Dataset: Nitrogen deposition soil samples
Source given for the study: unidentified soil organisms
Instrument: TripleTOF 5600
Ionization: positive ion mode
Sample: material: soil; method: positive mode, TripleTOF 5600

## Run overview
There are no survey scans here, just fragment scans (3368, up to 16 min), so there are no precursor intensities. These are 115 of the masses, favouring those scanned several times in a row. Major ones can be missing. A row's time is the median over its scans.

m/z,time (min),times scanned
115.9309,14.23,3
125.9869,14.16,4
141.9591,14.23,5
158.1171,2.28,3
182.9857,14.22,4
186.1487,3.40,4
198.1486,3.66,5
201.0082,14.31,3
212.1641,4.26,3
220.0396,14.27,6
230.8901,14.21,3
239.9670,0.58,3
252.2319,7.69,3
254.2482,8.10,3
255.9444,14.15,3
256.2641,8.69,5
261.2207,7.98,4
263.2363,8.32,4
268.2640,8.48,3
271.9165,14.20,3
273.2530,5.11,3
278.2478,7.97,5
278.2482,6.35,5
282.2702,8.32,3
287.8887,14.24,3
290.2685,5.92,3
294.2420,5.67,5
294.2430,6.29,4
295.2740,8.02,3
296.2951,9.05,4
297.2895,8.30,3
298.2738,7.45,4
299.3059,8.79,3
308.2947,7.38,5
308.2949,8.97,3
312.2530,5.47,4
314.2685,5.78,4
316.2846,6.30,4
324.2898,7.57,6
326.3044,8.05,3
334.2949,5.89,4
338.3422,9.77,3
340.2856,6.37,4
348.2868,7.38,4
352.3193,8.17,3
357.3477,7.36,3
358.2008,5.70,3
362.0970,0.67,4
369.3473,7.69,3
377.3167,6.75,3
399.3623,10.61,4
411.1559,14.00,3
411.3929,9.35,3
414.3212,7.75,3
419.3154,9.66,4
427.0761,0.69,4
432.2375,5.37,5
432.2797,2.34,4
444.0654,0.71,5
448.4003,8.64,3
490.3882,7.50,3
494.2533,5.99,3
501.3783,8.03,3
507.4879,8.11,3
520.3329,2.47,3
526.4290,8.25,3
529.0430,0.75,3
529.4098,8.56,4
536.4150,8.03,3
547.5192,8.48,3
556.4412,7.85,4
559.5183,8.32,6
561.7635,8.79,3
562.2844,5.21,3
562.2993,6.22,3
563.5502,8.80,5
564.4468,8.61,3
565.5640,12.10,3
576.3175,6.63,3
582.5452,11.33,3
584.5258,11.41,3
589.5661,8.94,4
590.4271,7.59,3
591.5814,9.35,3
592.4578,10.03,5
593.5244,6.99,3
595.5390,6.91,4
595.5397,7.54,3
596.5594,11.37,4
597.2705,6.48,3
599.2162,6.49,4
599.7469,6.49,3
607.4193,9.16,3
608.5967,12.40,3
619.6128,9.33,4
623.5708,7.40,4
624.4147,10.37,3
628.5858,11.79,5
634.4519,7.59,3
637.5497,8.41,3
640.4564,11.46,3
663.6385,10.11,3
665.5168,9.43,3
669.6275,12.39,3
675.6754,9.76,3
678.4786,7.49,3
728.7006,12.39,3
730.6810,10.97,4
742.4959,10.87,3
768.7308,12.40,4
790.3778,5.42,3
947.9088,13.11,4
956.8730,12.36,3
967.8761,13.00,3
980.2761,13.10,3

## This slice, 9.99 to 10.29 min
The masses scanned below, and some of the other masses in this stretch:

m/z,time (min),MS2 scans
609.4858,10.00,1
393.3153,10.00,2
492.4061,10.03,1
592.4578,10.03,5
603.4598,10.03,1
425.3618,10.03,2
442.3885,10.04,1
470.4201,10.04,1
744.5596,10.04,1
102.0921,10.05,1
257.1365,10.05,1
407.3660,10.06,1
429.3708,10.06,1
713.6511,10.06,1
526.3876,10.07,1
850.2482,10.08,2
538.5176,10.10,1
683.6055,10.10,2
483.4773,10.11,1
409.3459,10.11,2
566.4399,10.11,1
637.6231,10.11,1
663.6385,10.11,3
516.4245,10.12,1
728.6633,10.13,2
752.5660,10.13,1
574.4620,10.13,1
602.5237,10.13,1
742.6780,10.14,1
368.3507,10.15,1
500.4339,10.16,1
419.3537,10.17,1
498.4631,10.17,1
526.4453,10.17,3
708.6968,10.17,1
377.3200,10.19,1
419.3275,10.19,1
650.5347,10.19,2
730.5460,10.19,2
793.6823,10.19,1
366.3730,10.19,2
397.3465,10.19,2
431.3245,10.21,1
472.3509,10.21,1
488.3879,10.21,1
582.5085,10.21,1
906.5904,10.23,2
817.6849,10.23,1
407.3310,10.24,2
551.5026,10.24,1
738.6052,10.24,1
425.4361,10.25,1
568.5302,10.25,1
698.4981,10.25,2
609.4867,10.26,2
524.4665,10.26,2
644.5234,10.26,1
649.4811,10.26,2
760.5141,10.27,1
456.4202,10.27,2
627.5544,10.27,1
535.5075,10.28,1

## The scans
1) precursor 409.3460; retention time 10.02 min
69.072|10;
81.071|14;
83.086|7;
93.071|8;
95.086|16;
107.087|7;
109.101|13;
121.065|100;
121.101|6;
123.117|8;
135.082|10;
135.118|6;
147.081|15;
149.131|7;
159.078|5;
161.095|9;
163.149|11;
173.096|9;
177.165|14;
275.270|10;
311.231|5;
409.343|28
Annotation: Likely formula C29H44O ([M+H]+, ion C29H45O+). Estimated probability 0.91. Likely class: Steroids and steroid derivatives.
Possible structures for C29H44O [M+H]+ (probability): C=C(C)C(CC)CCC(C)C1CCC2C3CCC4=CC(=O)C=CC4(C)C3CCC12C (in silico), p=0.14; other, p=0.86
Fragment ions: m/z 81.071 C6H9+; m/z 83.086 C6H11+; m/z 93.071 C7H9+; m/z 95.086 C7H11+; m/z 107.087 C8H11+; m/z 109.101 C8H13+; m/z 121.065 C8H9O+; m/z 121.101 C9H13+; m/z 123.117 C9H15+; m/z 135.082 C9H11O+; m/z 135.118 C10H15+; m/z 147.081 C10H11O+; m/z 161.095 C11H13O+; m/z 163.149 C12H19+; m/z 173.096 C12H13O+; m/z 177.165 C13H21+; m/z 409.343 C29H45O+ (precursor)

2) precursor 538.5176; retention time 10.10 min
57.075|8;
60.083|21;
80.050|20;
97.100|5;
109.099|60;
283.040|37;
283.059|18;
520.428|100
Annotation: Ion formula probably C34H68NO3+. Some main peaks are unassigned, so the spectrum may be mixed.

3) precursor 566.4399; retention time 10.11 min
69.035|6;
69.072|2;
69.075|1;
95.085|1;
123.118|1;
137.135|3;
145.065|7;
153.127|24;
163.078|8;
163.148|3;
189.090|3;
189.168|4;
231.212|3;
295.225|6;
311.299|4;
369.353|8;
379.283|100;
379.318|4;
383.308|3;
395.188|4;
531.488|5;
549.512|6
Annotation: [M+NH4]+ of TG 30:3, C33H56O6 (rule-based lipid annotation).
Fragment ions: m/z 69.035 C4H5O+; m/z 145.065 C10H9O+; m/z 153.127 C10H17O+; m/z 295.225 C18H31O3+; m/z 369.353 C27H45+; m/z 379.283 C23H39O4+

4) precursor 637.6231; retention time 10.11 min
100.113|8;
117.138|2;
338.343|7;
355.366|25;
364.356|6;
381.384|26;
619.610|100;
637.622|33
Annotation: The ion is C40H81N2O3+. Estimated probability 1.00. Likely class: Fatty Acyls.
Fragment ions: m/z 100.113 C6H14N+; m/z 338.343 C22H44NO+; m/z 355.366 C22H47N2O+; m/z 364.356 C24H46NO+; m/z 381.384 C24H49N2O+; m/z 619.610 C40H79N2O2+ loss of H2O; m/z 637.622 C40H81N2O3+ (precursor)

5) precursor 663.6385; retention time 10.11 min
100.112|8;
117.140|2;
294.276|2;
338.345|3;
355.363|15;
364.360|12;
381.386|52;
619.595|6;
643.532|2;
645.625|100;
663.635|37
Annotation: Ion formula probably C42H83N2O3+. Estimated probability 0.76. Likely class: Fatty Acyls.
Fragment ions: m/z 100.112 C6H14N+; m/z 364.360 C24H46NO+; m/z 381.386 C24H49N2O+; m/z 645.625 C42H81N2O2+ loss of H2O; m/z 663.635 C42H83N2O3+ (precursor)

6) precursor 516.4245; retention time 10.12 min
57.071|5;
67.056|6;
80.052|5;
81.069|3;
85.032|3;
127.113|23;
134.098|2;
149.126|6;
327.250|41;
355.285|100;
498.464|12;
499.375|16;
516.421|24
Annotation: Ion formula probably C29H58NO6+. The call may need more than this one scan. Estimated probability 0.69.
Fragment ions: m/z 57.071 C4H9+; m/z 127.113 C8H15O+; m/z 355.285 C21H39O4+; m/z 516.421 C29H58NO6+ (precursor)

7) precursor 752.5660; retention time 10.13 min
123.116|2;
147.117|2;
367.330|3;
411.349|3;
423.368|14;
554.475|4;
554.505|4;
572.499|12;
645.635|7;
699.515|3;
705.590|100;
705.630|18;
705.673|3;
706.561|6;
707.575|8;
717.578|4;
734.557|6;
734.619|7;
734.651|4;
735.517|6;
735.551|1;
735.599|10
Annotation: Ion formula probably C43H78NO9+. Another ion of the same compound would help confirm this.

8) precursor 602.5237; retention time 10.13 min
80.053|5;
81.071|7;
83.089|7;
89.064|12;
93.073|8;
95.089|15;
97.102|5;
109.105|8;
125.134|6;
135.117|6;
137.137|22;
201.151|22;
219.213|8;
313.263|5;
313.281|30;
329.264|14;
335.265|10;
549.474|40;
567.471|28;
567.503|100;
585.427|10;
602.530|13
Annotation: Fragments with one fitting formula: 125.134 C9H17+, 97.102 C7H13+.

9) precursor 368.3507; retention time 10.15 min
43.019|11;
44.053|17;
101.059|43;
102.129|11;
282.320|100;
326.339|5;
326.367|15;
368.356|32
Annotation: Fragments with one fitting formula: 102.129 C6H16N+, 43.019 C2H3O+.

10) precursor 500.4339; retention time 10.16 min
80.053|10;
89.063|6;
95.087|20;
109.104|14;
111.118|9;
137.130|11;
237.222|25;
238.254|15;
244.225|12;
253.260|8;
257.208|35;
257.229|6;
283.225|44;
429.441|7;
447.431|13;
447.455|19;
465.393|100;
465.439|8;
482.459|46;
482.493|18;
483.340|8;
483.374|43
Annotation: Ion formula probably C29H58NO5+.

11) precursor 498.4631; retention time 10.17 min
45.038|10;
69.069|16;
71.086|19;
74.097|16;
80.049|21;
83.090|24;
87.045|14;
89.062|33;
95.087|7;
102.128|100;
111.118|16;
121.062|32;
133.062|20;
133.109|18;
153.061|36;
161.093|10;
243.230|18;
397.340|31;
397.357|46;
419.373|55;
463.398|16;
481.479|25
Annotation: Fragments with one fitting formula: 111.118 C8H15+, 102.128 C6H16N+, 87.045 C4H7O2+, 74.097 C4H12N+, 71.086 C5H11+, 69.069 C5H9+.

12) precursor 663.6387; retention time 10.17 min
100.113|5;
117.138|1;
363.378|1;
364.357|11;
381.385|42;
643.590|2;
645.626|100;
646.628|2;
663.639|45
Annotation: Ion formula probably C42H83N2O3+. Estimated probability 0.76. Likely class: Fatty Acyls.
Fragment ions: m/z 100.113 C6H14N+; m/z 364.357 C24H46NO+; m/z 381.385 C24H49N2O+; m/z 645.626 C42H81N2O2+ loss of H2O; m/z 663.639 C42H83N2O3+ (precursor)

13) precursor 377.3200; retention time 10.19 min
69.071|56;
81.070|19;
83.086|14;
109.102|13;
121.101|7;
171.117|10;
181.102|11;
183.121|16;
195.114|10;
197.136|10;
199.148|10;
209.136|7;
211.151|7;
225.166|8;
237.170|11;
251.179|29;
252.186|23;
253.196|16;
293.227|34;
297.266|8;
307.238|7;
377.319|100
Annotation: The ion is C28H41+. Estimated probability 1.00. Likely class: Steroids and steroid derivatives.
Fragment ions: m/z 69.071 C5H9+; m/z 81.070 C6H9+; m/z 83.086 C6H11+; m/z 109.102 C8H13+; m/z 121.101 C9H13+; m/z 171.117 C13H15+; m/z 181.102 C14H13+; m/z 199.148 C15H19+; m/z 225.166 C17H21+; m/z 251.179 C19H23+; m/z 253.196 C19H25+; m/z 293.227 C22H29+ loss of C6H12; m/z 377.319 C28H41+ (precursor)

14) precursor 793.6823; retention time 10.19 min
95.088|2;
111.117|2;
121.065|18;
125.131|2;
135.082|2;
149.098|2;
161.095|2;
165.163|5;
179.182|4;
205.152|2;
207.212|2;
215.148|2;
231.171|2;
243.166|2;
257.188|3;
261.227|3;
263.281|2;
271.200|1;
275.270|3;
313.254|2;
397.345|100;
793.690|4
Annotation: The ion is C56H89O2+. Estimated probability 0.96.
Fragment ions: m/z 121.065 C8H9O+; m/z 165.163 C12H21+; m/z 397.345 C28H45O+; m/z 793.690 C56H89O2+ (precursor)

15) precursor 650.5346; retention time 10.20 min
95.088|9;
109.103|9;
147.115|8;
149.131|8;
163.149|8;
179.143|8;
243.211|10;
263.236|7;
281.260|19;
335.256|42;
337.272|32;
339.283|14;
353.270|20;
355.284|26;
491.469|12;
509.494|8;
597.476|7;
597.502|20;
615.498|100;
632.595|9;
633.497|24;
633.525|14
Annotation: The ion is C39H72NO6+. Estimated probability 0.90. Likely class: Glycerolipids.
Fragment ions: m/z 109.103 C8H13+; m/z 163.149 C12H19+; m/z 179.143 C12H19O+; m/z 243.211 C18H27+; m/z 263.236 C18H31O+; m/z 335.256 C21H35O3+; m/z 337.272 C21H37O3+; m/z 353.270 C21H37O4+; m/z 355.284 C21H39O4+; m/z 509.494 C33H65O3+; m/z 615.498 C39H67O5+ loss of H2O + NH3

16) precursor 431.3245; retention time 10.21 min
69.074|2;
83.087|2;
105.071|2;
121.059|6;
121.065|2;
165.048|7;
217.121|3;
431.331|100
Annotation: The ion is C29H44NaO+. Another ion of the same compound would help confirm this.

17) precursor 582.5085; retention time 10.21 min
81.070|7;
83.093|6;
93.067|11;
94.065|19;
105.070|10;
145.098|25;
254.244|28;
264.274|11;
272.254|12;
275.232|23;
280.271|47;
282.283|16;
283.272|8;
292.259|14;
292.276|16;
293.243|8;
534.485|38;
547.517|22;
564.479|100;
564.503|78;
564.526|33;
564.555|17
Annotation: Likely formula C35H67NO5 ([M+H]+, ion C35H68NO5+).

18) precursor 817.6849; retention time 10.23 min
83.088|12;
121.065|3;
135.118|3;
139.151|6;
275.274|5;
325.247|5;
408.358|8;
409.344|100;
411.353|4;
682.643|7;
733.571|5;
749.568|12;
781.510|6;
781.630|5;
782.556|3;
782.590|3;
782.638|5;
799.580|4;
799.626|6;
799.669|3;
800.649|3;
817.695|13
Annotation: The ion is C58H89O2+. This scan alone may not settle the call. Estimated probability 0.92.
Fragment ions: m/z 275.274 C20H35+; m/z 409.344 C29H45O+; m/z 817.695 C58H89O2+ (precursor)

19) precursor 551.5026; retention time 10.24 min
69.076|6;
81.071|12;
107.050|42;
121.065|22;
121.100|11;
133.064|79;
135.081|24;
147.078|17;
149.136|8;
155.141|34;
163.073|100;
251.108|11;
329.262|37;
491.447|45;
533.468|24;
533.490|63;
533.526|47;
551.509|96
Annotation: Ion formula probably C35H67O4+. Estimated probability 0.64.
Fragment ions: m/z 81.071 C6H9+; m/z 107.050 C7H7O+; m/z 121.065 C8H9O+; m/z 121.100 C9H13+; m/z 133.064 C9H9O+; m/z 135.081 C9H11O+; m/z 491.447 C32H59O3+ loss of C3H8O; m/z 533.490 C35H65O3+ loss of H2O; m/z 551.509 C35H67O4+ (precursor)

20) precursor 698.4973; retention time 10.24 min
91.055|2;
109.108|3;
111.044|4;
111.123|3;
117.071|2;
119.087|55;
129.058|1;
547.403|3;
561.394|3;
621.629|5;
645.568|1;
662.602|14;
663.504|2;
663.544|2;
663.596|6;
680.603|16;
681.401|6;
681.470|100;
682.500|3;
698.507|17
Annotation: Ion formula probably C42H68NO7+. Estimated probability 0.58.
Possible structures for C42H64O7 [M+NH4]+ (probability): CCCCCCCCCCCCCCCCCC(=O)OCC(O)C1OC(c2ccc(C)c(C)c2)OC2COC(c3ccc(C)c(C)c3)OC21, p=0.13; other, p=0.87
Fragment ions: m/z 111.044 C6H7O2+; m/z 119.087 C9H11+; m/z 681.470 C42H65O7+ loss of NH3; m/z 698.507 C42H68NO7+ (precursor)

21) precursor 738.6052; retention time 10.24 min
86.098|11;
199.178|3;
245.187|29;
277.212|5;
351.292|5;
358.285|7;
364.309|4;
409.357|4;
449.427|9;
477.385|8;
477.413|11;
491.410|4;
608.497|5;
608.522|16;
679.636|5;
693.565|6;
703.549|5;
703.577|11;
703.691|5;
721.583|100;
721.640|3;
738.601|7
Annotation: Likely formula C41H76N4O6 ([M+NH4]+, ion C41H80N5O6+). Estimated probability 0.72.
Possible structures for C41H76N4O6 [M+NH4]+ (probability): CC(C)CCCCCCCCCCCC1CC(=O)NC(CC(C)C)C(=O)NC(CC(C)C)C(=O)NC(CC(C)C)C(=O)NC(CC(C)C)C(=O)O1 (in silico), p=0.07; CCCCCCCCCCCCCCC1CC(=O)NC(CC(C)C)C(=O)NC(CC(C)C)C(=O)NC(CC(C)C)C(=O)NC(CC(C)C)C(=O)O1 (in silico), p=0.07; other, p=0.86
Fragment ions: m/z 245.187 C12H25N2O3+; m/z 277.212 C13H29N2O4+; m/z 351.292 C22H39O3+; m/z 608.497 C35H66N3O5+; m/z 703.577 C41H75N4O5+ loss of H2O + NH3; m/z 721.583 C41H77N4O6+ loss of NH3

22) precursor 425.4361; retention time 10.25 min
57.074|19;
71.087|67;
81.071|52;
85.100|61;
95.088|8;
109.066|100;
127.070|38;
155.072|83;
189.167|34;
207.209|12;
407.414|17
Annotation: The ion is C28H57O2+. This scan alone may not settle the call.

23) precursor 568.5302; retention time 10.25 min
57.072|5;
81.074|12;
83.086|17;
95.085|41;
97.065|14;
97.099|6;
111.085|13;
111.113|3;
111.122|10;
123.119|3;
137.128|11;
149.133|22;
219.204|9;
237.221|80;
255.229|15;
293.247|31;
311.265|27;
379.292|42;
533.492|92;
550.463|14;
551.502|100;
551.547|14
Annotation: Likely formula C35H66O4 ([M+NH4]+, ion C35H70NO4+). Estimated probability 0.72.
Possible structures for C35H66O4 [M+NH4]+ (probability): 3-[(Z)-nonadec-10-enoyl]oxyhexadecanoic acid, CCCCCCCCC=CCCCCCCCCC(=O)OC(CCCCCCCCCCCCC)CC(=O)O, p=0.14; 3-[(Z)-heptadec-10-enoyl]oxyoctadecanoic acid, CCCCCCC=CCCCCCCCCC(=O)OC(CCCCCCCCCCCCCCC)CC(=O)O, p=0.12; 3-[(Z)-pentadec-10-enoyl]oxyicosanoic acid, CCCCC=CCCCCCCCCC(=O)OC(CCCCCCCCCCCCCCCCC)CC(=O)O, p=0.08; 7-[(Z)-tetracos-13-enoyl]oxyundecanoic acid, CCCCCCCCCCC=CCCCCCCCCCCCC(=O)OC(CCCC)CCCCCC(=O)O, p=0.06; 3-[(Z)-octadec-9-enoyl]oxyheptadecanoic acid, CCCCCCCCC=CCCCCCCCC(=O)OC(CCCCCCCCCCCCCC)CC(=O)O, p=0.06; other, p=0.54
Fragment ions: m/z 83.086 C6H11+; m/z 95.085 C7H11+; m/z 97.065 C6H9O+; m/z 149.133 C11H17+; m/z 237.221 C16H29O+; m/z 293.247 C19H33O2+; m/z 533.492 C35H65O3+ loss of H2O + NH3; m/z 551.502 C35H67O4+ loss of NH3

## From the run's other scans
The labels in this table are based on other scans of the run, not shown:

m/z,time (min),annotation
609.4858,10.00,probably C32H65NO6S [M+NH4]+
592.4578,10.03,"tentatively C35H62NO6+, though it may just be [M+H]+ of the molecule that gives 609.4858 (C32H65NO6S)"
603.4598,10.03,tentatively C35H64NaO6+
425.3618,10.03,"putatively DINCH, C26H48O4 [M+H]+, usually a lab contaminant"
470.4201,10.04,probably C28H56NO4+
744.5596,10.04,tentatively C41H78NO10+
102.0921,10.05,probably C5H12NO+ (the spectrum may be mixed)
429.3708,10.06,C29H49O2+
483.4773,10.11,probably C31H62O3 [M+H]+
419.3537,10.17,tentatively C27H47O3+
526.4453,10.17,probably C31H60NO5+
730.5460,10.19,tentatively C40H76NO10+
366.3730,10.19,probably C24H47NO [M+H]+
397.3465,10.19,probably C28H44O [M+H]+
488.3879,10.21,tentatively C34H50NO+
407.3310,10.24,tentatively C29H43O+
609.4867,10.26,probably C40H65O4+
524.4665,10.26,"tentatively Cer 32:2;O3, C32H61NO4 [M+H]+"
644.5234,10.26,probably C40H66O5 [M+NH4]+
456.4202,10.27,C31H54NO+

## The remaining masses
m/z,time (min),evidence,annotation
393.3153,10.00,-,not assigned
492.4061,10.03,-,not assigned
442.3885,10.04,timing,"probably [M+NH4]+ of the molecule that gives 425.3618 (putatively DINCH), usually a lab contaminant"
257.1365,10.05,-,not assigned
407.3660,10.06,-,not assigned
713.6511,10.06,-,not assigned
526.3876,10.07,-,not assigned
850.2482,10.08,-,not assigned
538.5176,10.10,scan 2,tentatively C34H68NO3+ (the spectrum may be mixed)
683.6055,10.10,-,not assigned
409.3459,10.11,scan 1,probably C29H44O [M+H]+
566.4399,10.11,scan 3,"TG 30:3, C33H56O6 [M+NH4]+"
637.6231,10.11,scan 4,C40H81N2O3+
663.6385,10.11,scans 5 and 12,tentatively C42H83N2O3+
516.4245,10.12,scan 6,tentatively C29H58NO6+
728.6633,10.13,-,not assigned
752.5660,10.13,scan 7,tentatively C43H78NO9+
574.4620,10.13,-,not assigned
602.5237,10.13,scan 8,not assigned
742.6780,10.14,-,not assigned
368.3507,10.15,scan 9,not assigned
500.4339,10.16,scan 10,tentatively C29H58NO5+
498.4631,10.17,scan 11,not assigned
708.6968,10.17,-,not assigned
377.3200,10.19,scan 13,C28H41+
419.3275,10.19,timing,probably [M+Na]+ of the molecule that gives 397.3465 (C28H44O)
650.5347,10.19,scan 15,C39H72NO6+
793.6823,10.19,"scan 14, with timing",probably [2M+H]+ of the molecule that gives 397.3465 (C28H44O)
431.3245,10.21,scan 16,probably C29H44NaO+
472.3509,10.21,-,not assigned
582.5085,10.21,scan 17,probably C35H67NO5 [M+H]+
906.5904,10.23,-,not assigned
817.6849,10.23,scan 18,probably C58H89O2+
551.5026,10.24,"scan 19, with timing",probably [M+H]+ of the molecule that gives 568.5302 (C35H66O4)
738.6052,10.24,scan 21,probably C41H76N4O6 [M+NH4]+
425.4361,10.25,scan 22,probably C28H57O2+
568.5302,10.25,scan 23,probably C35H66O4 [M+NH4]+
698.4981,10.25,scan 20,tentatively C42H68NO7+
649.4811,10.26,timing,probably [M+Na]+ of the molecule that gives 644.5234 (C40H66O5)
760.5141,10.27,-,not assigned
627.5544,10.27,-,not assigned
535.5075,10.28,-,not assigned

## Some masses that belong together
- At 10.03 min, 2 masses probably come from one molecule, putatively DINCH (C26H48O4), usually a lab contaminant: 425.3618 [M+H]+ and 442.3885 [M+NH4]+.
- At 10.19 min, 3 masses probably come from one molecule, C28H44O: 397.3465 [M+H]+, 419.3275 [M+Na]+ and 793.6823 [2M+H]+.
- At 10.25 min, 2 masses probably come from one molecule, C35H66O4: 568.5302 [M+NH4]+ and 551.5026 [M+H]+.
- At 10.26 min, 2 masses probably come from one molecule, C40H66O5: 644.5234 [M+NH4]+ and 649.4811 [M+Na]+.